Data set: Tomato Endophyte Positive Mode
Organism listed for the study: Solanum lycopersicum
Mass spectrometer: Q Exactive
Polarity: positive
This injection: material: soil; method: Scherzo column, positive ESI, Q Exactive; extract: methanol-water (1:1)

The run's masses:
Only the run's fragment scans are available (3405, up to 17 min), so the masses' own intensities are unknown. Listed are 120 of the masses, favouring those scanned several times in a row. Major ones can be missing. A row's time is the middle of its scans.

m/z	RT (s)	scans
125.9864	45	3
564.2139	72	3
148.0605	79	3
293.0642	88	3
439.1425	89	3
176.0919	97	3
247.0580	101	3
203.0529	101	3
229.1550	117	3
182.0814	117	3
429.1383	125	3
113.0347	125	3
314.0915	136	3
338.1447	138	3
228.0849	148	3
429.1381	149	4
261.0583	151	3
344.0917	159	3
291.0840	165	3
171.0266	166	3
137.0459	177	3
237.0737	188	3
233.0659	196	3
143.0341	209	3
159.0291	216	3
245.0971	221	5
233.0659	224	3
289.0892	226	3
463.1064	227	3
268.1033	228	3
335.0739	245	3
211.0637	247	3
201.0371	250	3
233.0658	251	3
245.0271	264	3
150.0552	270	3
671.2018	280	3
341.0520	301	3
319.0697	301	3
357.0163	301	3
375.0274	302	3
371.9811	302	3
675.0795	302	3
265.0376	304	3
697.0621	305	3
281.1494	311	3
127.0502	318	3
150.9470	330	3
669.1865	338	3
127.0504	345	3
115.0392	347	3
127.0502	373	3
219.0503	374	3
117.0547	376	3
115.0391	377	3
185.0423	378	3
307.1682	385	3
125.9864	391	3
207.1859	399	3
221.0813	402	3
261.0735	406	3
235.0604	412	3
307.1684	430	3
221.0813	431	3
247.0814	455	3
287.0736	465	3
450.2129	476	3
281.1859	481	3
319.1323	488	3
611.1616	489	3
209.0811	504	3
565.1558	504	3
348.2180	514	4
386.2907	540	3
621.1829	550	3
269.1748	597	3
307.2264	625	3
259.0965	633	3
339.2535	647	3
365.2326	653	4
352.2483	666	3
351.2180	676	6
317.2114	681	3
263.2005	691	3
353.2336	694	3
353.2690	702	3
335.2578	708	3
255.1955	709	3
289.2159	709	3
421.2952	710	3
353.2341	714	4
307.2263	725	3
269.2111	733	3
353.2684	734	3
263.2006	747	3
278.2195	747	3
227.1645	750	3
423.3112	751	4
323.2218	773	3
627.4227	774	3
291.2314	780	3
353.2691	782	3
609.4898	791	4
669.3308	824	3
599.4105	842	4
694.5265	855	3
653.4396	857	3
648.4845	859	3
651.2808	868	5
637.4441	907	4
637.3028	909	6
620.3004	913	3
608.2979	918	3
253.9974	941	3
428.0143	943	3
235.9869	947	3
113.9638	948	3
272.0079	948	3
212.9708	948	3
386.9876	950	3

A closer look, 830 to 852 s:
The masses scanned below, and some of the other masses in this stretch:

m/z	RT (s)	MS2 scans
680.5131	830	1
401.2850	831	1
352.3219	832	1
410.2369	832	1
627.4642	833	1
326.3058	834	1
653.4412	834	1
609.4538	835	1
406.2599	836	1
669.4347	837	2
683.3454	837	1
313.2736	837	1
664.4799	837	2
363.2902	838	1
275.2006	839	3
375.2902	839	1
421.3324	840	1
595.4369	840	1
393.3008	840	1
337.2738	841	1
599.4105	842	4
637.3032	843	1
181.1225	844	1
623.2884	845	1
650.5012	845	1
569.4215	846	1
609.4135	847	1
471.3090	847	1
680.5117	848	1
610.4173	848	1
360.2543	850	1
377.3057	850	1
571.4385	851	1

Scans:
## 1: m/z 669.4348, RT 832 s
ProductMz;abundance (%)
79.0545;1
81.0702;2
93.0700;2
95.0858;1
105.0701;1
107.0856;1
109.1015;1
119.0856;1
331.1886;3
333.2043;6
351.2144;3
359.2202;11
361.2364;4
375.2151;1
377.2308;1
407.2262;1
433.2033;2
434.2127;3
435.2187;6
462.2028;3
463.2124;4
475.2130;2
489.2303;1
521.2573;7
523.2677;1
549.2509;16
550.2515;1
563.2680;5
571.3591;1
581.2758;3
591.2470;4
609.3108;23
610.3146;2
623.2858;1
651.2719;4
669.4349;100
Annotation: Small ions: 109.1015 C8H13+, 107.0856 C8H11+, 105.0701 C8H9+, 95.0858 C7H11+, 93.0700 C7H9+, 81.0702 C6H9+, 79.0545 C6H7+.

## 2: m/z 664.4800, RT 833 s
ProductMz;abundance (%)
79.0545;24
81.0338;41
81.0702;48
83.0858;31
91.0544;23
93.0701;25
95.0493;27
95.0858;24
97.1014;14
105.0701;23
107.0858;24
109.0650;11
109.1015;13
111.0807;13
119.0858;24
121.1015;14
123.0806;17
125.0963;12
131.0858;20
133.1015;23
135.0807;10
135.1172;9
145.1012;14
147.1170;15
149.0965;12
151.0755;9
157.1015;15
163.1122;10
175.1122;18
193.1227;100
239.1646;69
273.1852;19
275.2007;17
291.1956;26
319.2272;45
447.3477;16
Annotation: Ranked ion formulas (unconfirmed): C38H66NO8+, score 0.56. If C38H66NO8+: fragment formulas: 447.3477 C28H47O4+, 319.2272 C20H31O3+, 291.1956 C18H27O3+, 275.2007 C18H27O2+, 273.1852 C18H25O2+, 239.1646 C14H23O3+, 193.1227 C12H17O2+, 175.1122 C12H15O+, 163.1122 C11H15O+, 157.1015 C12H13+, 151.0755 C9H11O2+, 149.0965 C10H13O+, 147.1170 C11H15+, 145.1012 C11H13+, 135.1172 C10H15+, 135.0807 C9H11O+, 133.1015 C10H13+, 131.0858 C10H11+, 125.0963 C8H13O+, 123.0806 C8H11O+, 121.1015 C9H13+, 119.0858 C9H11+, 111.0807 C7H11O+, 109.1015 C8H13+, 109.0650 C7H9O+, 107.0858 C8H11+, 105.0701 C8H9+, 97.1014 C7H13+, 95.0858 C7H11+, 95.0493 C6H7O+, 93.0701 C7H9+, 91.0544 C7H7+, 83.0858 C6H11+, 81.0702 C6H9+, 81.0338 C5H5O+, 79.0545 C6H7+.

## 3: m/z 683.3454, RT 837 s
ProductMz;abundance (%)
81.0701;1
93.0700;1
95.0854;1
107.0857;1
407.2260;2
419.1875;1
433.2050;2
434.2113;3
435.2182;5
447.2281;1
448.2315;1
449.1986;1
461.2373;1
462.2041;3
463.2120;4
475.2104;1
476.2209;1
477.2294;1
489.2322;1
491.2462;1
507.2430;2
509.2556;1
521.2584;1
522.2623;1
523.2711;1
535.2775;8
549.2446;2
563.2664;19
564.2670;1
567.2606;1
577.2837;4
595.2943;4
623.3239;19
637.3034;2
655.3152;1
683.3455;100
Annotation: Losses from the precursor: C2H6O to 637.3034, C2H4O2 to 623.3239.

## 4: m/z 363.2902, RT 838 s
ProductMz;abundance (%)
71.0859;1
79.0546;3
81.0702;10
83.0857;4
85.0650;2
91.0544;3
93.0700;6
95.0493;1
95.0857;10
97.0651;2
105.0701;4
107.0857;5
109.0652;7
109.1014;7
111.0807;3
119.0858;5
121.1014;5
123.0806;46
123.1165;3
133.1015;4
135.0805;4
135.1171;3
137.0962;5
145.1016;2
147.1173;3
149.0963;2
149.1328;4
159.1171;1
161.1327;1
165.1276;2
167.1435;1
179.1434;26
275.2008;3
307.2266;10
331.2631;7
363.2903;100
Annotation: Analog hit: FA 20:3 | [M+H]+ | delta +56.0262 | +C3H4O. Formula C23H38O3, [M+H]+. Treat the relationship as a lead only.
Peak formulas, by exact mass:
- 79.0546 = C6H7+
- 81.0702 = C6H9+
- 83.0857 = C6H11+
- 85.0650 = C5H9O+
- 91.0544 = C7H7+
- 93.0700 = C7H9+
- 95.0857 = C7H11+
- 97.0651 = C6H9O+
- 105.0701 = C8H9+
- 107.0857 = C8H11+
- 109.0652 = C7H9O+
- 109.1014 = C8H13+
- 111.0807 = C7H11O+
- 119.0858 = C9H11+
- 121.1014 = C9H13+
- 123.0806 = C8H11O+
- 123.1165 = C9H15+
- 133.1015 = C10H13+
- 135.0805 = C9H11O+
- 135.1171 = C10H15+
- 137.0962 = C9H13O+
- 145.1016 = C11H13+
- 147.1173 = C11H15+
- 149.0963 = C10H13O+
- 149.1328 = C11H17+
- 159.1171 = C12H15+
- 161.1327 = C12H17+
- 165.1276 = C11H17O+ (loss of C12H22O2)
- 179.1434 = C12H19O+ (loss of C11H20O2)
- 363.2903 = C23H39O3+ precursor

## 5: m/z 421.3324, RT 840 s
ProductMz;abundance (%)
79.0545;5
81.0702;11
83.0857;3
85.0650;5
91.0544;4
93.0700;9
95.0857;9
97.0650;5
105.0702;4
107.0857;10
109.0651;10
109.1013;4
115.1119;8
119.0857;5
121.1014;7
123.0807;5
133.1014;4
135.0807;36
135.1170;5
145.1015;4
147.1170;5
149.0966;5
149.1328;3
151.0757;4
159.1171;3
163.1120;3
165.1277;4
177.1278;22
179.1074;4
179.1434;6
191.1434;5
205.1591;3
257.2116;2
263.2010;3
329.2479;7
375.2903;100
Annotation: Losses from the precursor: C2H6O to 375.2903. Ranked ion formulas (unconfirmed): C26H45O4+, score 0.74. If C26H45O4+: fragments: 375.2903 C24H39O3+, 191.1434 C13H19O+, 179.1434 C12H19O+, 179.1074 C11H15O2+, 177.1278 C12H17O+, 151.0757 C9H11O2+, 149.0966 C10H13O+, 147.1170 C11H15+, 135.1170 C10H15+, 135.0807 C9H11O+, 133.1014 C10H13+, 123.0807 C8H11O+, 121.1014 C9H13+, 119.0857 C9H11+, 115.1119 C7H15O+, 109.0651 C7H9O+, 107.0857 C8H11+, 105.0702 C8H9+, 97.0650 C6H9O+, 95.0857 C7H11+, 93.0700 C7H9+, 85.0650 C5H9O+, 81.0702 C6H9+, 79.0545 C6H7+.

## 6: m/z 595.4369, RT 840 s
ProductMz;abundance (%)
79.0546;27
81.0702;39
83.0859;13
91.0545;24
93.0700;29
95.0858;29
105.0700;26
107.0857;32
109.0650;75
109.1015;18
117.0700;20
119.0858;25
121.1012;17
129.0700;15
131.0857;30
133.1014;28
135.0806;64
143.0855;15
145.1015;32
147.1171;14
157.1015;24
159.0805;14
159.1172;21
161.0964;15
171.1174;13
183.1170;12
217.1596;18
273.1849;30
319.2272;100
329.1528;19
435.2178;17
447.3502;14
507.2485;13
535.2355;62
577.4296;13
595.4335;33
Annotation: Ranked ion formulas (unconfirmed): C38H59O5+, score 0.88. If C38H59O5+: assigned product ions: 319.2272 C20H31O3+, 273.1849 C18H25O2+, 217.1596 C15H21O+, 183.1170 C14H15+, 171.1174 C13H15+, 161.0964 C11H13O+, 159.1172 C12H15+, 159.0805 C11H11O+, 157.1015 C12H13+, 147.1171 C11H15+, 145.1015 C11H13+, 143.0855 C11H11+, 135.0806 C9H11O+, 133.1014 C10H13+, 131.0857 C10H11+, 129.0700 C10H9+, 121.1012 C9H13+, 119.0858 C9H11+, 117.0700 C9H9+, 109.1015 C8H13+, 109.0650 C7H9O+, 107.0857 C8H11+, 105.0700 C8H9+, 95.0858 C7H11+, 93.0700 C7H9+, 91.0545 C7H7+, 83.0859 C6H11+, 81.0702 C6H9+, 79.0546 C6H7+.

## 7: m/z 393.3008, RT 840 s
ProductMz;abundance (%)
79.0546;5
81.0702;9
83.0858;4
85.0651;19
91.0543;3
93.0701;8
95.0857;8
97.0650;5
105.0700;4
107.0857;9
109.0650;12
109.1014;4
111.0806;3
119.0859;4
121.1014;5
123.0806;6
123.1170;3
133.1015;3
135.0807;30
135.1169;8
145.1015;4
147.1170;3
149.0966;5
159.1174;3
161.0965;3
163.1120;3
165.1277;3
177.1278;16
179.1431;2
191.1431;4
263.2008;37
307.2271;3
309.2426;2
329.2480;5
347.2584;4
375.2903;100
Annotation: Tentative composition C24H41O4+. Estimated probability 0.86.
Peak formulas, by exact mass:
- 79.0546 = C6H7+
- 81.0702 = C6H9+
- 85.0651 = C5H9O+
- 93.0701 = C7H9+
- 95.0857 = C7H11+
- 97.0650 = C6H9O+
- 107.0857 = C8H11+
- 109.0650 = C7H9O+
- 119.0859 = C9H11+
- 121.1014 = C9H13+
- 123.0806 = C8H11O+
- 135.0807 = C9H11O+
- 135.1169 = C10H15+
- 149.0966 = C10H13O+
- 177.1278 = C12H17O+
- 263.2008 = C17H27O2+ (loss of C7H14O2)
- 329.2480 = C22H33O2+
- 375.2903 = C24H39O3+ (loss of H2O)

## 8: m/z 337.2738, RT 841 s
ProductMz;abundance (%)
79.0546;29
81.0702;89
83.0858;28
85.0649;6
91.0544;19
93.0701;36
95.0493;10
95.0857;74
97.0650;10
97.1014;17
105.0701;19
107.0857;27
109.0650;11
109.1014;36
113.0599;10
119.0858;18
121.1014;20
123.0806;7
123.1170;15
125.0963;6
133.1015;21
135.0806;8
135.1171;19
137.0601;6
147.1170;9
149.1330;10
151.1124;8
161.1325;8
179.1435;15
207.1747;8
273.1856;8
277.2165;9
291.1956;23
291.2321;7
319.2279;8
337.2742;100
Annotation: A weak lead: MG 18:2, C21H38O4, [M+H-H2O]+. Estimated probability 0.57.
Peak formulas, by exact mass:
- 79.0546 = C6H7+
- 81.0702 = C6H9+
- 83.0858 = C6H11+
- 85.0649 = C5H9O+
- 91.0544 = C7H7+
- 93.0701 = C7H9+
- 95.0493 = C6H7O+
- 95.0857 = C7H11+
- 97.0650 = C6H9O+
- 97.1014 = C7H13+
- 105.0701 = C8H9+
- 107.0857 = C8H11+
- 109.0650 = C7H9O+
- 109.1014 = C8H13+
- 113.0599 = C6H9O2+
- 119.0858 = C9H11+
- 121.1014 = C9H13+
- 123.0806 = C8H11O+
- 123.1170 = C9H15+
- 125.0963 = C8H13O+
- 133.1015 = C10H13+
- 135.0806 = C9H11O+
- 135.1171 = C10H15+
- 137.0601 = C8H9O2+
- 147.1170 = C11H15+ (loss of C10H22O3)
- 149.1330 = C11H17+ (loss of C10H20O3)
- 151.1124 = C10H15O+ (loss of C11H22O2)
- 161.1325 = C12H17+ (loss of C9H20O3)
- 179.1435 = C12H19O+ (loss of C9H18O2)
- 207.1747 = C14H23O+ (loss of C7H14O2)
- 277.2165 = C18H29O2+ (loss of C3H8O)
- 291.2321 = C19H31O2+ (loss of C2H6O)
- 337.2742 = C21H37O3+ precursor

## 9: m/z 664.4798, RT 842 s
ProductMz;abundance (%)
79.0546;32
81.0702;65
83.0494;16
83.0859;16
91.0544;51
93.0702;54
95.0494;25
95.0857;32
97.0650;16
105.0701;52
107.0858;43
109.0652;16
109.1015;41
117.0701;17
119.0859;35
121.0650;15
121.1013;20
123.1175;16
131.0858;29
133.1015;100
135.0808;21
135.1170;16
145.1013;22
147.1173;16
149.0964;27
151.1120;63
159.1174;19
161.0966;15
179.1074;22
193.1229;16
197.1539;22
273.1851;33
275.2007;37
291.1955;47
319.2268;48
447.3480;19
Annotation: Ranked ion formulas (unconfirmed): C38H66NO8+, score 0.69. If C38H66NO8+: assigned product ions: 447.3480 C28H47O4+, 319.2268 C20H31O3+, 291.1955 C18H27O3+, 275.2007 C18H27O2+, 273.1851 C18H25O2+, 197.1539 C12H21O2+, 193.1229 C12H17O2+, 179.1074 C11H15O2+, 161.0966 C11H13O+, 159.1174 C12H15+, 151.1120 C10H15O+, 149.0964 C10H13O+, 147.1173 C11H15+, 145.1013 C11H13+, 135.1170 C10H15+, 135.0808 C9H11O+, 133.1015 C10H13+, 131.0858 C10H11+, 123.1175 C9H15+, 121.1013 C9H13+, 121.0650 C8H9O+, 119.0859 C9H11+, 117.0701 C9H9+, 109.1015 C8H13+, 109.0652 C7H9O+, 107.0858 C8H11+, 105.0701 C8H9+, 97.0650 C6H9O+, 95.0857 C7H11+, 95.0494 C6H7O+, 93.0702 C7H9+, 91.0544 C7H7+, 83.0859 C6H11+, 83.0494 C5H7O+, 81.0702 C6H9+, 79.0546 C6H7+.

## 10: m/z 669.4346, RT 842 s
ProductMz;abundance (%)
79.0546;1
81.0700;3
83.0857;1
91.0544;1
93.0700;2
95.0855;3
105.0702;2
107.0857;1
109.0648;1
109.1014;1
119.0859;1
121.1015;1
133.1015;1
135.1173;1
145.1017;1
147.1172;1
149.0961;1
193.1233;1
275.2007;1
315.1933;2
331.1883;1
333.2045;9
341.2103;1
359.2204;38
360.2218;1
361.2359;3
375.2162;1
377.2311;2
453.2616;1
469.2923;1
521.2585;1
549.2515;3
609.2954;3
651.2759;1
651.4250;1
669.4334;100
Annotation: Small ions: 95.0855 C7H11+, 93.0700 C7H9+, 81.0700 C6H9+. Ranked ion formulas (unconfirmed): C38H62NaO8+, score 0.36.

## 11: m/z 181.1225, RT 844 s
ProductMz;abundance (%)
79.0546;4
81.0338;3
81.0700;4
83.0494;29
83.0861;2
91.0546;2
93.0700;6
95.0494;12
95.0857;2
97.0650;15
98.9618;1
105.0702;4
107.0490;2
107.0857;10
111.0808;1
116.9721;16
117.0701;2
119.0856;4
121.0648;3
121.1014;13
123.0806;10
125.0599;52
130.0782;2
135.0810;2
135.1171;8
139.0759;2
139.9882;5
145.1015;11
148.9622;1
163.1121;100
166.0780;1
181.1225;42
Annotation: Ion C11H17O2+, likely [M+H]+ of C11H16O2; structure open. Estimated probability 0.95.
Peak formulas, by exact mass:
- 79.0546 = C6H7+ (loss of C5H10O2)
- 83.0494 = C5H7O+ (loss of C6H10O)
- 93.0700 = C7H9+ (loss of C4H8O2)
- 95.0494 = C6H7O+ (loss of C5H10O)
- 97.0650 = C6H9O+ (loss of C5H8O)
- 107.0857 = C8H11+ (loss of C3H6O2)
- 121.1014 = C9H13+ (loss of C2H4O2)
- 123.0806 = C8H11O+ (loss of C3H6O)
- 125.0599 = C7H9O2+ (loss of C4H8)
- 135.1171 = C10H15+ (loss of CH2O2)
- 145.1015 = C11H13+ (loss of 2 H2O)
- 163.1121 = C11H15O+ (loss of H2O)
- 181.1225 = C11H17O2+ precursor
Chance of each structure for C11H16O2 [M+H]+:
- 3-methyl-1-(7-oxabicyclo[2.2.1]heptan-2-yl)but-2-en-1-one, CC(C)=CC(=O)C1CC2CCC1O2 (10%)
- 2,2-dimethyl-5,6,7,8-tetrahydro-3H-chromen-4-one, CC1(C)CC(=O)C2=C(CCCC2)O1 (6%)
- CC(C)=CC(=O)CC1CCCC1=O (in silico) (3%)
- other (81%)

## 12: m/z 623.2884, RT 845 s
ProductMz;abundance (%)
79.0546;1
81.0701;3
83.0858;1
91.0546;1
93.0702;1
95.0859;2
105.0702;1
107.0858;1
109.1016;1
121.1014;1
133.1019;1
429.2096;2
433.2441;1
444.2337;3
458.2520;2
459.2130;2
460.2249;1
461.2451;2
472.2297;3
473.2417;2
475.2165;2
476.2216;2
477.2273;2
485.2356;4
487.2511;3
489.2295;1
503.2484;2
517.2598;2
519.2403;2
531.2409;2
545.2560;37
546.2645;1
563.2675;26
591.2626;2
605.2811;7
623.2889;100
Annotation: Ion C36H39N4O6+, likely [M+H]+ of C36H38N4O6; structure open. Estimated probability 0.93. Likely class: Tetrapyrroles and derivatives.
Peak formulas, by exact mass:
- 81.0701 = C6H9+
- 93.0702 = C7H9+
- 95.0859 = C7H11+
- 444.2337 = C32H30NO+ (loss of C4H9N3O5)
- 461.2451 = C28H33N2O4+ (loss of C8H6N2O2)
- 472.2297 = C33H30NO2+ (loss of C3H9N3O4)
- 473.2417 = C24H33N4O6+ (loss of C12H6)
- 475.2165 = C35H27N2+
- 476.2216 = C32H30NO3+ (loss of C4H9N3O3)
- 485.2356 = C32H29N4O+ (loss of C4H10O5)
- 487.2511 = C32H31N4O+ (loss of C4H8O5)
- 519.2403 = C32H31N4O3+ (loss of C4H8O3)
- 531.2409 = C33H31N4O3+ (loss of C3H8O3)
- 545.2560 = C34H33N4O3+ (loss of C2H6O3)
- 563.2675 = C34H35N4O4+ (loss of C2H4O2)
- 591.2626 = C35H35N4O5+ (loss of CH4O)
- 623.2889 = C36H39N4O6+ precursor
Chance of each structure for C36H38N4O6 [M+H]+:
- C=Cc1c(C)c2cc3nc(cc4nc(cc5[nH]c(cc1[nH]2)c(C)c5CCC(=O)O)C(CCC(=O)O)=C4C)C(C)=C3C(C)OC(C)=O (10%)
- C=Cc1c(C)c2cc3nc(cc4nc(cc5[nH]c(cc1[nH]2)c(C)c5C(C)OC(C)=O)C(C)=C4CCC(=O)O)C(CCC(=O)O)=C3C (5%)
- other (85%)

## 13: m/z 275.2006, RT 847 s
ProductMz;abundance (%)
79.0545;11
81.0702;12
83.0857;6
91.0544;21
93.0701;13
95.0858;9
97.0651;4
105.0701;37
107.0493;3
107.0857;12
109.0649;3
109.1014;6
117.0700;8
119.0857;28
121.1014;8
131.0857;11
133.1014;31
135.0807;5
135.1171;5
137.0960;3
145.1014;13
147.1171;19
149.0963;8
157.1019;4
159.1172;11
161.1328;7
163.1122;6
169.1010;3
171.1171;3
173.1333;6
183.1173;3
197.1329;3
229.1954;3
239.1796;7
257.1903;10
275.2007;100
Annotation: Ion formula C18H27O2+; adduct and structure open. Estimated probability 1.00.
Peak formulas, by exact mass:
- 79.0545 = C6H7+ (loss of C12H20O2)
- 81.0702 = C6H9+ (loss of C12H18O2)
- 83.0857 = C6H11+ (loss of C12H16O2)
- 91.0544 = C7H7+ (loss of C11H20O2)
- 93.0701 = C7H9+ (loss of C11H18O2)
- 95.0858 = C7H11+ (loss of C11H16O2)
- 97.0651 = C6H9O+ (loss of C12H18O)
- 105.0701 = C8H9+ (loss of C10H18O2)
- 107.0493 = C7H7O+ (loss of C11H20O)
- 107.0857 = C8H11+ (loss of C10H16O2)
- 109.0649 = C7H9O+ (loss of C11H18O)
- 109.1014 = C8H13+ (loss of C10H14O2)
- 117.0700 = C9H9+ (loss of C9H18O2)
- 119.0857 = C9H11+ (loss of C9H16O2)
- 121.1014 = C9H13+ (loss of C9H14O2)
- 131.0857 = C10H11+ (loss of C8H16O2)
- 133.1014 = C10H13+ (loss of C8H14O2)
- 135.0807 = C9H11O+ (loss of C9H16O)
- 135.1171 = C10H15+ (loss of C8H12O2)
- 137.0960 = C9H13O+ (loss of C9H14O)
- 145.1014 = C11H13+ (loss of C7H14O2)
- 147.1171 = C11H15+ (loss of C7H12O2)
- 149.0963 = C10H13O+ (loss of C8H14O)
- 157.1019 = C12H13+ (loss of C6H14O2)
- 159.1172 = C12H15+ (loss of C6H12O2)
- 161.1328 = C12H17+ (loss of C6H10O2)
- 163.1122 = C11H15O+ (loss of C7H12O)
- 171.1171 = C13H15+ (loss of C5H12O2)
- 173.1333 = C13H17+ (loss of C5H10O2)
- 197.1329 = C15H17+
- 229.1954 = C17H25+ (loss of CH2O2)
- 239.1796 = C18H23+ (loss of 2 H2O)
- 257.1903 = C18H25O+ (loss of H2O)
- 275.2007 = C18H27O2+ precursor

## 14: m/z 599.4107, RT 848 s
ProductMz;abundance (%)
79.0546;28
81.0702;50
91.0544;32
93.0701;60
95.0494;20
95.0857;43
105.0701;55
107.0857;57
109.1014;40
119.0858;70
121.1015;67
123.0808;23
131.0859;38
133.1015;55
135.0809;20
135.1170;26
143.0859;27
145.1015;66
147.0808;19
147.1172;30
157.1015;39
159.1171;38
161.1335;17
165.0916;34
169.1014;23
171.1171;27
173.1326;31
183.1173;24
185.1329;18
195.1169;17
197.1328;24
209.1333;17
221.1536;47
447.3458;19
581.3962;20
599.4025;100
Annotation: Ranked ion formulas (unconfirmed): C40H55O4+, score 0.84. The first would be C40H54O4 as [M+H]+. If C40H55O4+: assigned ions: 447.3458 C28H47O4+, 221.1536 C14H21O2+, 209.1333 C16H17+, 197.1328 C15H17+, 195.1169 C15H15+, 185.1329 C14H17+, 183.1173 C14H15+, 173.1326 C13H17+, 171.1171 C13H15+, 169.1014 C13H13+, 165.0916 C10H13O2+, 161.1335 C12H17+, 159.1171 C12H15+, 157.1015 C12H13+, 147.1172 C11H15+, 147.0808 C10H11O+, 145.1015 C11H13+, 143.0859 C11H11+, 135.1170 C10H15+, 135.0809 C9H11O+, 133.1015 C10H13+, 131.0859 C10H11+, 123.0808 C8H11O+, 121.1015 C9H13+, 119.0858 C9H11+, 109.1014 C8H13+, 107.0857 C8H11+, 105.0701 C8H9+, 95.0857 C7H11+, 95.0494 C6H7O+, 93.0701 C7H9+, 91.0544 C7H7+, 81.0702 C6H9+, 79.0546 C6H7+.

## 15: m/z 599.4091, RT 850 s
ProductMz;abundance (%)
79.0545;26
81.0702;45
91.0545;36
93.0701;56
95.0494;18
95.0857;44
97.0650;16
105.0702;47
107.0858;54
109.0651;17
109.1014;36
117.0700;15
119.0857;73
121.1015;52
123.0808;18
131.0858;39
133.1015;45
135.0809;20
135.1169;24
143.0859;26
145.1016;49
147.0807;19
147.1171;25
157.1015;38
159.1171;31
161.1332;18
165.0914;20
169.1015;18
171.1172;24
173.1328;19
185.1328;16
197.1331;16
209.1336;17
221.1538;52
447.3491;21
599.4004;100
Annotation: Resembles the [M+H]+ spectrum of Astaxanthin (CC(C=CC=C(C)C=CC1C(C)C(=O)C(=O)CC1(C)C)=CC=CC=C(C)C=CC=C(C)C=CC1C(C)C(=O)C(=O)CC1(C)C, m/z 597.3938); the precursor differs by +H2. Formula C40H54O4, [M+H]+. The formula is firmer than the structure.
Peak formulas, by exact mass:
- 81.0702 = C6H9+
- 93.0701 = C7H9+
- 95.0494 = C6H7O+
- 95.0857 = C7H11+
- 97.0650 = C6H9O+
- 105.0702 = C8H9+
- 107.0858 = C8H11+
- 109.1014 = C8H13+
- 119.0857 = C9H11+
- 121.1015 = C9H13+
- 131.0858 = C10H11+
- 133.1015 = C10H13+
- 135.0809 = C9H11O+
- 135.1169 = C10H15+
- 143.0859 = C11H11+
- 145.1016 = C11H13+
- 147.1171 = C11H15+
- 157.1015 = C12H13+
- 159.1171 = C12H15+
- 161.1332 = C12H17+
- 169.1015 = C13H13+
- 171.1172 = C13H15+
- 173.1328 = C13H17+
- 185.1328 = C14H17+
- 197.1331 = C15H17+
- 209.1336 = C16H17+

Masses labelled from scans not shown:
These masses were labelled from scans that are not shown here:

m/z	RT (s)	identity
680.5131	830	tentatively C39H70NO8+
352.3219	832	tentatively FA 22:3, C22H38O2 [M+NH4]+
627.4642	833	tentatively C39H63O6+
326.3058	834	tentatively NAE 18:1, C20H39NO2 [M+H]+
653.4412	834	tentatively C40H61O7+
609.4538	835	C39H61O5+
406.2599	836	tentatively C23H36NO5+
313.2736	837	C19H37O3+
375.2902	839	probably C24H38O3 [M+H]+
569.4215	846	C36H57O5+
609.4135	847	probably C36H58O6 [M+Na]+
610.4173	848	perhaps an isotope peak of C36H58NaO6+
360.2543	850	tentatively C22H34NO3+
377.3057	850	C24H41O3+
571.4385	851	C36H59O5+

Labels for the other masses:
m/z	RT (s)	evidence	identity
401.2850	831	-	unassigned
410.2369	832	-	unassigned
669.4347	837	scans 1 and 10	unassigned
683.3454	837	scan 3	unassigned
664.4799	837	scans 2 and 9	unassigned
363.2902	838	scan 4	probably C23H38O3 [M+H]+
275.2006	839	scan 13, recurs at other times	C18H27O2+ (perhaps background, or a peak's tail)
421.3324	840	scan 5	unassigned
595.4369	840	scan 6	unassigned
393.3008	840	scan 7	tentatively C24H41O4+
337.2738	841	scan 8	tentatively MG 18:2, C21H38O4 [M+H-H2O]+
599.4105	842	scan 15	probably C40H54O4 [M+H]+
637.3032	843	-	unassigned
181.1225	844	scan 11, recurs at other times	probably C11H16O2 [M+H]+ (perhaps background, or a peak's tail)
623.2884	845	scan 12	probably C36H38N4O6 [M+H]+
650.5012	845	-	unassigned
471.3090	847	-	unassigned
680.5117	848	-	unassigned